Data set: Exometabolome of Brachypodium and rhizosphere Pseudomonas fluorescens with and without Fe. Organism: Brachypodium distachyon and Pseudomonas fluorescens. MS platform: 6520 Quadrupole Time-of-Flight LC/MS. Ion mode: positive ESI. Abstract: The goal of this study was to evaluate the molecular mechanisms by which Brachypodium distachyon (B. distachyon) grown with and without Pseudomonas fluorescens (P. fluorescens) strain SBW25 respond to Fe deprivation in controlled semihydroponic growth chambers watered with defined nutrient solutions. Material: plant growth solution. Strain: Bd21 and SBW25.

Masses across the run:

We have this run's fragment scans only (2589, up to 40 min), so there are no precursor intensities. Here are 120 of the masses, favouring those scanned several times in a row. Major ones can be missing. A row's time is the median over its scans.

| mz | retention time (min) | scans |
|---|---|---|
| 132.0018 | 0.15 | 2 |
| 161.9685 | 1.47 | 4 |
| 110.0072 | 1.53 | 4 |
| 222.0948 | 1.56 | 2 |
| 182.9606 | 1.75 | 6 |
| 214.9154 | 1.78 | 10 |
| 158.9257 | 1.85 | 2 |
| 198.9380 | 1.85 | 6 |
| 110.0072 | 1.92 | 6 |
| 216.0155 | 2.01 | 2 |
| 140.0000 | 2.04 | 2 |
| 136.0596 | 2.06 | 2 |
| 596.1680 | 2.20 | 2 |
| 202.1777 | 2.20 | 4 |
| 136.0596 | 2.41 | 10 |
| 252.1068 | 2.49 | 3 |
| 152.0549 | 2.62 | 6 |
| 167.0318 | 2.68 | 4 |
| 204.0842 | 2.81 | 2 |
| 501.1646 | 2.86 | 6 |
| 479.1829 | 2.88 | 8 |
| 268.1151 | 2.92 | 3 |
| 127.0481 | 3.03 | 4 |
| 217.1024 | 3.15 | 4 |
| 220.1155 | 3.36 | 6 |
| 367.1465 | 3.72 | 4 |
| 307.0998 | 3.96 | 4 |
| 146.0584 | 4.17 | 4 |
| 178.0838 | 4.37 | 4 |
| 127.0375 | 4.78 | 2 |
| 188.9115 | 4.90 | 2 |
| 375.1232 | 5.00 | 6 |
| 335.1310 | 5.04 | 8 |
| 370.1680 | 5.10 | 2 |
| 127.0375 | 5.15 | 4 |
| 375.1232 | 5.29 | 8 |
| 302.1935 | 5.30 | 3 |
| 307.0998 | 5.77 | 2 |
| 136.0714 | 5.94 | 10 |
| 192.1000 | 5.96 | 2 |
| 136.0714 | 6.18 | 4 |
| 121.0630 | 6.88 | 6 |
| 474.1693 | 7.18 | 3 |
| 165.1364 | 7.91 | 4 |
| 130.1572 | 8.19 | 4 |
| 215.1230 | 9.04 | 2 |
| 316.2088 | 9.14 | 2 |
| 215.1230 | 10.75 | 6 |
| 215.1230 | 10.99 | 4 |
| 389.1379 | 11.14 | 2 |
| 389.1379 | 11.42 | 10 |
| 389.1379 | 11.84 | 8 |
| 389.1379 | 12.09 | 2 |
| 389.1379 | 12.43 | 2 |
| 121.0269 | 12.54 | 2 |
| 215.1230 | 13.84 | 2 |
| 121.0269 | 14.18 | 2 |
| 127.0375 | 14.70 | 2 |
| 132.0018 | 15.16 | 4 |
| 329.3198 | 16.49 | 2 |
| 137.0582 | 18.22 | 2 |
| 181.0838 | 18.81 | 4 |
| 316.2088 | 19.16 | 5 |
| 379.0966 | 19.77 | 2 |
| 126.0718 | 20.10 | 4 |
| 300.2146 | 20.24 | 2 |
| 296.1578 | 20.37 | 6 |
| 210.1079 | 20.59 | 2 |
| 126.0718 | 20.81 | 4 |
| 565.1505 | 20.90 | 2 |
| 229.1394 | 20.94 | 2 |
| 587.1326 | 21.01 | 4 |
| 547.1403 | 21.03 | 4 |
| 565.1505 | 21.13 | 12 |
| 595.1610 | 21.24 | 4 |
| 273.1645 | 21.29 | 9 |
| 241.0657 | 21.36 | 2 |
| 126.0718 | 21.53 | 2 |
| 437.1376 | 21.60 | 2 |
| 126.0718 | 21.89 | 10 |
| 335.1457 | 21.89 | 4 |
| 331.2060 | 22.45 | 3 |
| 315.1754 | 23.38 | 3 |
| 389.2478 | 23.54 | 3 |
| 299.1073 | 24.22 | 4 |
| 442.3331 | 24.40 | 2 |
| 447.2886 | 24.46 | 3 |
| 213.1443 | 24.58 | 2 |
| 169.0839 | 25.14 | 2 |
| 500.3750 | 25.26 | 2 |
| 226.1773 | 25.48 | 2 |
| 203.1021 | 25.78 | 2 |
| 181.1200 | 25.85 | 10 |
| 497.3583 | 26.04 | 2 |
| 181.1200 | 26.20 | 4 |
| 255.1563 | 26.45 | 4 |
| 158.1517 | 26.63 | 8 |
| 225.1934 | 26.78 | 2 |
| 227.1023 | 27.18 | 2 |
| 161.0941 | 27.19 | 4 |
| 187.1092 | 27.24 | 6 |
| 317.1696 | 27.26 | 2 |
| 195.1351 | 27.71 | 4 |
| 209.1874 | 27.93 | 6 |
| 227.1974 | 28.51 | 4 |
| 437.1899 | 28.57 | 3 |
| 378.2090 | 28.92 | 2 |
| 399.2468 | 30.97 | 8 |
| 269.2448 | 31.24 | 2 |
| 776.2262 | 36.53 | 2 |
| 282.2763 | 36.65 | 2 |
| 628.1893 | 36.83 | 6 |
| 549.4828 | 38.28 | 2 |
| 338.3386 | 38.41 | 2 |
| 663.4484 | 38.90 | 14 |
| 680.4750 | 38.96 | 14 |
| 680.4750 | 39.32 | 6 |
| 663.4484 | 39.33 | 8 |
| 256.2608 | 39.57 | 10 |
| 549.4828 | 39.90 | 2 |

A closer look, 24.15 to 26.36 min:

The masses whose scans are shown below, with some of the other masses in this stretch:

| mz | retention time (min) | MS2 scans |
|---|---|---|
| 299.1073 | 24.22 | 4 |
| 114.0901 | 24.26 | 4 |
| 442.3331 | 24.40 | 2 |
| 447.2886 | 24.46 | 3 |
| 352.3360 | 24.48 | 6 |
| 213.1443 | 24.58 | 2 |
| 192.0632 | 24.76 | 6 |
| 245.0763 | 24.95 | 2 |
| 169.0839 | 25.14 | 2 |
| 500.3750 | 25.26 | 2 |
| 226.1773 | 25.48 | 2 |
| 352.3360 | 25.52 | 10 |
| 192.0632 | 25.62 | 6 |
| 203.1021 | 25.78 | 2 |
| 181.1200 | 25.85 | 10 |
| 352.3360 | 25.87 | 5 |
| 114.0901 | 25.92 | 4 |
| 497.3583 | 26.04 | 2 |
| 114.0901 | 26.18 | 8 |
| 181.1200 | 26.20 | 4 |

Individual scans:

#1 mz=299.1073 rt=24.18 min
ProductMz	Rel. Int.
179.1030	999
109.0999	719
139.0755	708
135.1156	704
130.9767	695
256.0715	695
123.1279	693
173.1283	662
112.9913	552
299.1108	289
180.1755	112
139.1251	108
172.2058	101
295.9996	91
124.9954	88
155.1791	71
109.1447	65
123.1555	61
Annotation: Composition C12H20NaO7+; not identified further. A better scan would help confirm this.

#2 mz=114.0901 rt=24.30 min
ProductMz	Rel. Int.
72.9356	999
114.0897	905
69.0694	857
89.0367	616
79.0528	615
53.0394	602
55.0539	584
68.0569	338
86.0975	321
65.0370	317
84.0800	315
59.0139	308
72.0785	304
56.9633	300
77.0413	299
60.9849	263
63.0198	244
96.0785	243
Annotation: Ion C6H12NO+, likely [M+H]+ of C6H11NO; structure open.

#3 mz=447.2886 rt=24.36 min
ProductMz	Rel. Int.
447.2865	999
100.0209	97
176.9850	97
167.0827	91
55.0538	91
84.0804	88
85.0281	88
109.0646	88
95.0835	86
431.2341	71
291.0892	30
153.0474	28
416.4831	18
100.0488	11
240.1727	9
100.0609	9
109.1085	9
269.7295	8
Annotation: By mass alone: 109.0646 C7H9O+, 100.0488 C3H6N3O+, 85.0281 C4H5O2+, 84.0804 C5H10N+, 55.0538 C4H7+.

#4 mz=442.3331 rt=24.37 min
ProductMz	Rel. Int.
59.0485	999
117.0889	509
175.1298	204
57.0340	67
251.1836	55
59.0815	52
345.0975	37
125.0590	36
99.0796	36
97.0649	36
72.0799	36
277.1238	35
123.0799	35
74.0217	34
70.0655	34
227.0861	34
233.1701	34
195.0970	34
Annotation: Likely PPG (7), CC(O)COC(C)COC(C)COC(C)COC(C)COC(C)COC(C)CO (C21H44O8, [M+NH4]+). A better scan would help confirm this.
Peak formulas, by exact mass: 57.0340: C3H5O+ | 59.0485: C3H7O+ | 117.0889: C6H13O2+ | 251.1836: C12H27O5+
Candidates for C21H44O8 [M+NH4]+, with the chance of each: PPG (7), CC(O)COC(C)COC(C)COC(C)COC(C)COC(C)COC(C)CO, p=0.87 | not listed, p=0.13

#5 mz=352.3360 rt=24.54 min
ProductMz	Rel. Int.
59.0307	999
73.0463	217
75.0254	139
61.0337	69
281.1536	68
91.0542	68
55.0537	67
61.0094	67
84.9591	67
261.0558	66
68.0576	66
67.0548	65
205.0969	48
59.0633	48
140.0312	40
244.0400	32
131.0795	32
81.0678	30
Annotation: By mass alone: 91.0542 C7H7+, 55.0537 C4H7+.

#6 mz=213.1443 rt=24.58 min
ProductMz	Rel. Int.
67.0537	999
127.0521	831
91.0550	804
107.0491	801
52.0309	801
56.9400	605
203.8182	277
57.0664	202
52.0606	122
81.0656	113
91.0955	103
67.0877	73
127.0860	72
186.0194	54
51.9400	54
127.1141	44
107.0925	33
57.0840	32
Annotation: Not annotated.

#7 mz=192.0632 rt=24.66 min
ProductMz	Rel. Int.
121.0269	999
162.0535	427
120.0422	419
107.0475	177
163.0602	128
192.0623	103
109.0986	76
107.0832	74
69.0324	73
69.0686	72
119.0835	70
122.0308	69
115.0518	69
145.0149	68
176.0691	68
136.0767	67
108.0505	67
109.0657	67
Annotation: Tentative composition C10H10NO3+.
Peak formulas, by exact mass: 69.0324: C4H5O+ | 107.0475: C7H7O+ | 121.0269: C7H5O2+ | 162.0535: C9H8NO2+ | 192.0623: C10H10NO3+ (precursor)

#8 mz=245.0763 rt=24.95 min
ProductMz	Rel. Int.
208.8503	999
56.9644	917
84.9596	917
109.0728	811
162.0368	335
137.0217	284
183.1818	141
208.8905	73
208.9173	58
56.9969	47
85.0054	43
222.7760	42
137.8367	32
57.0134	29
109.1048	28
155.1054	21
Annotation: Tentative composition C12H14NaO4+. A better scan would help confirm this. Some main peaks are unassigned, so the spectrum may be mixed.

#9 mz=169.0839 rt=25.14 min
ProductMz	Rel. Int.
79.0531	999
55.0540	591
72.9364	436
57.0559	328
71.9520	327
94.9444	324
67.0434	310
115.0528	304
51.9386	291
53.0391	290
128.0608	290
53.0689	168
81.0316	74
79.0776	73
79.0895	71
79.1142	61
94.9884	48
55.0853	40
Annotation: Composition C9H13O3+; not identified further. A better scan would help confirm this.

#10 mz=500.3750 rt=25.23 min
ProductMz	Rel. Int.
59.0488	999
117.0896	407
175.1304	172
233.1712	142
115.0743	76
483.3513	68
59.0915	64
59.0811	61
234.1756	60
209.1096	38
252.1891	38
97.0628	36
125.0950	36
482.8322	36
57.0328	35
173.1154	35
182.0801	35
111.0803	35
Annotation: Tentatively PPG (8), CC(O)COC(C)COC(C)COC(C)COC(C)COC(C)COC(C)COC(C)CO (C24H50O9, [M+NH4]+).
Peak formulas, by exact mass: 59.0488: C3H7O+ | 115.0743: C6H11O2+ | 117.0896: C6H13O2+ | 175.1304: C9H19O3+ | 483.3513: C24H51O9+
Candidates for C24H50O9 [M+NH4]+, with the chance of each: PPG (8), CC(O)COC(C)COC(C)COC(C)COC(C)COC(C)COC(C)COC(C)CO, p=0.68 | CC(O)COC(C)COC(C)COC(C)COCC(C)OCC(C)OCC(C)OCC(C)O, p=0.06 | not listed, p=0.26

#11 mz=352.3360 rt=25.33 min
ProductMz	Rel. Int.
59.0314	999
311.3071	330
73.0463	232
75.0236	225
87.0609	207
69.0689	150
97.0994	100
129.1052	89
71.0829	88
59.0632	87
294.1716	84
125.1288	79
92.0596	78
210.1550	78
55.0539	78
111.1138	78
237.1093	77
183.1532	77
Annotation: By mass alone: 97.0994 C7H13+, 69.0689 C5H9+, 55.0539 C4H7+.

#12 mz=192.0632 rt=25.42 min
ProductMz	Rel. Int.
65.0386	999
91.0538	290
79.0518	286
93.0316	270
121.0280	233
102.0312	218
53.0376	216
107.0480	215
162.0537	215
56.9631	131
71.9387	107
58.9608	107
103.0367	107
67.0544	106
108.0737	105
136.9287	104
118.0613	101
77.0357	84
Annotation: Ion C10H10NO3+, likely [M+H]+ of C10H9NO3; structure open.
Peak formulas, by exact mass: 53.0376: C4H5+ | 65.0386: C5H5+ | 67.0544: C5H7+ | 91.0538: C7H7+ | 93.0316: C6H5O+ | 107.0480: C7H7O+ | 121.0280: C7H5O2+ | 162.0537: C9H8NO2+

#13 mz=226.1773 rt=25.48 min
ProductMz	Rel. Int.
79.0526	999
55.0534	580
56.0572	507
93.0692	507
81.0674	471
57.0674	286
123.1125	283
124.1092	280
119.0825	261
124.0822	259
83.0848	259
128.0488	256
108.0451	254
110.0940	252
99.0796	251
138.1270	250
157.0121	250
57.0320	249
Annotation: Tentative composition C13H24NO2+. Some main peaks are unassigned, so the spectrum may be mixed.

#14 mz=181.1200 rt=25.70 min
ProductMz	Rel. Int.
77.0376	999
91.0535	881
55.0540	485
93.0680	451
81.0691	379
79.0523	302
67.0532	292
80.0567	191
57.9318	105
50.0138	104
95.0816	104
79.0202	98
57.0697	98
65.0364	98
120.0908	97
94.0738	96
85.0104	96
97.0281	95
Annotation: Tentative composition C11H17O2+.
Peak formulas, by exact mass: 50.0138: C4H2+• | 55.0540: C4H7+ | 57.0697: C4H9+ | 67.0532: C5H7+ | 77.0376: C6H5+ | 81.0691: C6H9+ | 91.0535: C7H7+ | 97.0281: C5H5O2+

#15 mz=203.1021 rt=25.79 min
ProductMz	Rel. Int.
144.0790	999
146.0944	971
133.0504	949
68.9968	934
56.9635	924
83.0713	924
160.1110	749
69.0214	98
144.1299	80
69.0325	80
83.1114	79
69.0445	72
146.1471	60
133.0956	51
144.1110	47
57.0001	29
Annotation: Tentative composition C11H16NaO2+. This ion alone may not settle the call. Some main peaks are unassigned, so the spectrum may be mixed.

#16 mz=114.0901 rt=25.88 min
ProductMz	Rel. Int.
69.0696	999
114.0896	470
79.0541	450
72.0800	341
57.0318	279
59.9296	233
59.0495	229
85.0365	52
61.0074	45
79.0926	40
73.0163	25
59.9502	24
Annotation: Ion C6H12NO+, likely [M+H]+ of C6H11NO; structure open.
Peak formulas, by exact mass: 59.0495: C3H7O+ | 69.0696: C5H9+ | 72.0800: C4H10N+ | 79.0541: C6H7+ | 114.0896: C6H12NO+ (precursor)
Candidates for C6H11NO [M+H]+, with the chance of each: Caprolactam, OC1=NCCCCC1, p=0.11 | 3-methylpent-3-enamide, CC=C(C)CC(N)=O, p=0.05 | Cyclohexanone oxime, ON=C1CCCCC1, p=0.03 | not listed, p=0.81

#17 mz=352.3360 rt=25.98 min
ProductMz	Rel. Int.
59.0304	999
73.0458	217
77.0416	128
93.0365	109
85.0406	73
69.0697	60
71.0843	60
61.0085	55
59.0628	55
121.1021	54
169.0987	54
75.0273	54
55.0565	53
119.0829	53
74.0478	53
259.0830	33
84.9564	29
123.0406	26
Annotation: By mass alone: 71.0843 C5H11+, 69.0697 C5H9+.

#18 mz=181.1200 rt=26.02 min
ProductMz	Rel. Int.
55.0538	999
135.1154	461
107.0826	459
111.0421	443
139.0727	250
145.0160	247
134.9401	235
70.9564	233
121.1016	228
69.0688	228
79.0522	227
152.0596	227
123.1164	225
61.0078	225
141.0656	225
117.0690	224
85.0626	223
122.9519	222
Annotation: Tentative composition C11H17O2+.

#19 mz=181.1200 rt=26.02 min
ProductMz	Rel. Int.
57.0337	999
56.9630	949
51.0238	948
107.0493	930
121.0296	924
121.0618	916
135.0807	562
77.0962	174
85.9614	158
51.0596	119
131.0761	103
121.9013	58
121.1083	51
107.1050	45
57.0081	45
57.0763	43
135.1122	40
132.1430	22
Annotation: Tentative composition C11H17O2+. A better scan would help confirm this.

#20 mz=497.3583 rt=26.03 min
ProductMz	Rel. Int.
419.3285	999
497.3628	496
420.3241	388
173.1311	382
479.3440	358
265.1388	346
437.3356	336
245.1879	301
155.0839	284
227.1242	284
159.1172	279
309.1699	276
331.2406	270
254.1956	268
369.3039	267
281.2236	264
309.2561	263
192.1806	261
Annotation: Composition C32H49O4+; not identified further. A better scan would help confirm this. Some main peaks are unassigned, so the spectrum may be mixed.

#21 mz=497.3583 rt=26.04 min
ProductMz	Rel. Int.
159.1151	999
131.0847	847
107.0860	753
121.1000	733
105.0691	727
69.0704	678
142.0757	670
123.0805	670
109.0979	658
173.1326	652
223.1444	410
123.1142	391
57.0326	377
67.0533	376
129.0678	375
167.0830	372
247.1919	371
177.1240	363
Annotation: Tentative composition C32H49O4+. A better scan would help confirm this.

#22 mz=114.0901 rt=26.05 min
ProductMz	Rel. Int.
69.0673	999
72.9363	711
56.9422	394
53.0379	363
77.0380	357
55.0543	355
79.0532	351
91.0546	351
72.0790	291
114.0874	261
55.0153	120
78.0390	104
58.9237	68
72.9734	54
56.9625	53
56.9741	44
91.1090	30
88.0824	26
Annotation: Composition C6H12NO+; not identified further. Some main peaks are unassigned, so the spectrum may be mixed.

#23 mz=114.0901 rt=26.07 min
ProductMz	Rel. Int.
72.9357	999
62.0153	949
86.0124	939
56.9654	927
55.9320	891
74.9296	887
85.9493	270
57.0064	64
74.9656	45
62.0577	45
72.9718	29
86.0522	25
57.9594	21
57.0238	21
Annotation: Composition C6H12NO+; not identified further. A better scan would help confirm this. Some main peaks are unassigned, so the spectrum may be mixed.

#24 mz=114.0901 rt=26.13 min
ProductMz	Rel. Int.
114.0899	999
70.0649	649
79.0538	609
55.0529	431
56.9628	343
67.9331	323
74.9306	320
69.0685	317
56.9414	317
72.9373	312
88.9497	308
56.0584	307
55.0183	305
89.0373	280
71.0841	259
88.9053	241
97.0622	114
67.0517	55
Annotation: Composition C6H12NO+; not identified further.

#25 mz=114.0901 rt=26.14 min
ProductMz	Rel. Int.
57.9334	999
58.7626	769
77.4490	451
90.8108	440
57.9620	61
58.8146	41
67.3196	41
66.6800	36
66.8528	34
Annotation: Composition C6H12NO+; not identified further. A better scan would help confirm this. Some main peaks are unassigned, so the spectrum may be mixed.

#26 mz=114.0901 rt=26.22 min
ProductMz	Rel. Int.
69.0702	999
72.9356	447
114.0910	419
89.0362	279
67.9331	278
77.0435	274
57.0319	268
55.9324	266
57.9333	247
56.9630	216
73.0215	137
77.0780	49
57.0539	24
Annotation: Tentative composition C6H12NO+. Some main peaks are unassigned, so the spectrum may be mixed.

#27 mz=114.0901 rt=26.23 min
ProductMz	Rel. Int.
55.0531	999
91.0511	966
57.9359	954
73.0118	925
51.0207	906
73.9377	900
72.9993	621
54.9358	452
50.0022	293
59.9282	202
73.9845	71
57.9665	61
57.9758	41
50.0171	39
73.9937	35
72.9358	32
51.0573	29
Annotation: Tentative composition C6H12NO+. Some main peaks are unassigned, so the spectrum may be mixed.

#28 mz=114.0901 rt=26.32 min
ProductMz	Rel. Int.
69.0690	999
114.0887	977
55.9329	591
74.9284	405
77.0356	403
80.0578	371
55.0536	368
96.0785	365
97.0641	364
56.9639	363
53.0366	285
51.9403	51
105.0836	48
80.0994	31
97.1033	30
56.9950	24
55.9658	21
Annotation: Precursor loses NH3 to 97.0641, H2O to 96.0785, CH3NO to 69.0690. By mass alone: 69.0690 C5H9+, 55.0536 C4H7+.

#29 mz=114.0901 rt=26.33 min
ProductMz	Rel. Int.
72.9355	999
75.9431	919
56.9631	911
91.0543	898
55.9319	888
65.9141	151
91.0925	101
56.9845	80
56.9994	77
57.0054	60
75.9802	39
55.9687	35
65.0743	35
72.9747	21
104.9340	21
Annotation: Tentative composition C6H12NO+. A better scan would help confirm this. Some main peaks are unassigned, so the spectrum may be mixed.

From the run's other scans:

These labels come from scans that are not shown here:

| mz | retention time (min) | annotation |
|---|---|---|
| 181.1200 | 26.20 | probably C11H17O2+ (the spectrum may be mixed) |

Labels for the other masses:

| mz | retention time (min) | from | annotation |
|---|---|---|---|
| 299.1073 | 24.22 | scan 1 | probably C12H20NaO7+ |
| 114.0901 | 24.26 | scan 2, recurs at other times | probably C6H11NO [M+H]+ (perhaps background, or a peak's tail) |
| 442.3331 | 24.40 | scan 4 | likely PPG (7), C21H44O8 [M+NH4]+, usually a lab contaminant |
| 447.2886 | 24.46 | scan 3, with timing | probably [M+Na]+ of the molecule that gives 442.3331 (likely PPG (7)), usually a lab contaminant |
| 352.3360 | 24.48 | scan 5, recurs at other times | unassigned (perhaps background, or a peak's tail) |
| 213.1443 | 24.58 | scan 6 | unassigned |
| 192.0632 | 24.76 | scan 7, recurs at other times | tentatively C10H10NO3+ (perhaps background, or a peak's tail) |
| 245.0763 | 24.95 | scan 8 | tentatively C12H14NaO4+ (the spectrum may be mixed) |
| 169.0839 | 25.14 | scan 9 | probably C9H13O3+ |
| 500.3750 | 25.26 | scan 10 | tentatively PPG (8), C24H50O9 [M+NH4]+, usually a lab contaminant |
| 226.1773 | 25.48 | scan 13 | tentatively C13H24NO2+ (the spectrum may be mixed) |
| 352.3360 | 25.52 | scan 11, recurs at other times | unassigned (perhaps background, or a peak's tail) |
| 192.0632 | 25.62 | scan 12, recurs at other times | probably C10H9NO3 [M+H]+ (perhaps background, or a peak's tail) |
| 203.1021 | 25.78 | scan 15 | tentatively C11H16NaO2+ (the spectrum may be mixed) |
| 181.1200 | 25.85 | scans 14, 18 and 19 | tentatively C11H17O2+ |
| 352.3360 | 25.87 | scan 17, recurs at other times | unassigned (perhaps background, or a peak's tail) |
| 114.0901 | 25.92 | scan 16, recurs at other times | probably C6H11NO [M+H]+ (perhaps background, or a peak's tail) |
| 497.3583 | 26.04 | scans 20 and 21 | probably C32H49O4+ (the spectrum may be mixed) |
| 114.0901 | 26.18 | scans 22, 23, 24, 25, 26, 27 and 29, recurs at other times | probably C6H12NO+ (the spectrum may be mixed) (perhaps background, or a peak's tail) |

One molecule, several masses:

- At 24.40 min, 2 masses probably come from one molecule, likely PPG (7) (C21H44O8), usually a lab contaminant: 442.3331 [M+NH4]+ and 447.2886 [M+Na]+.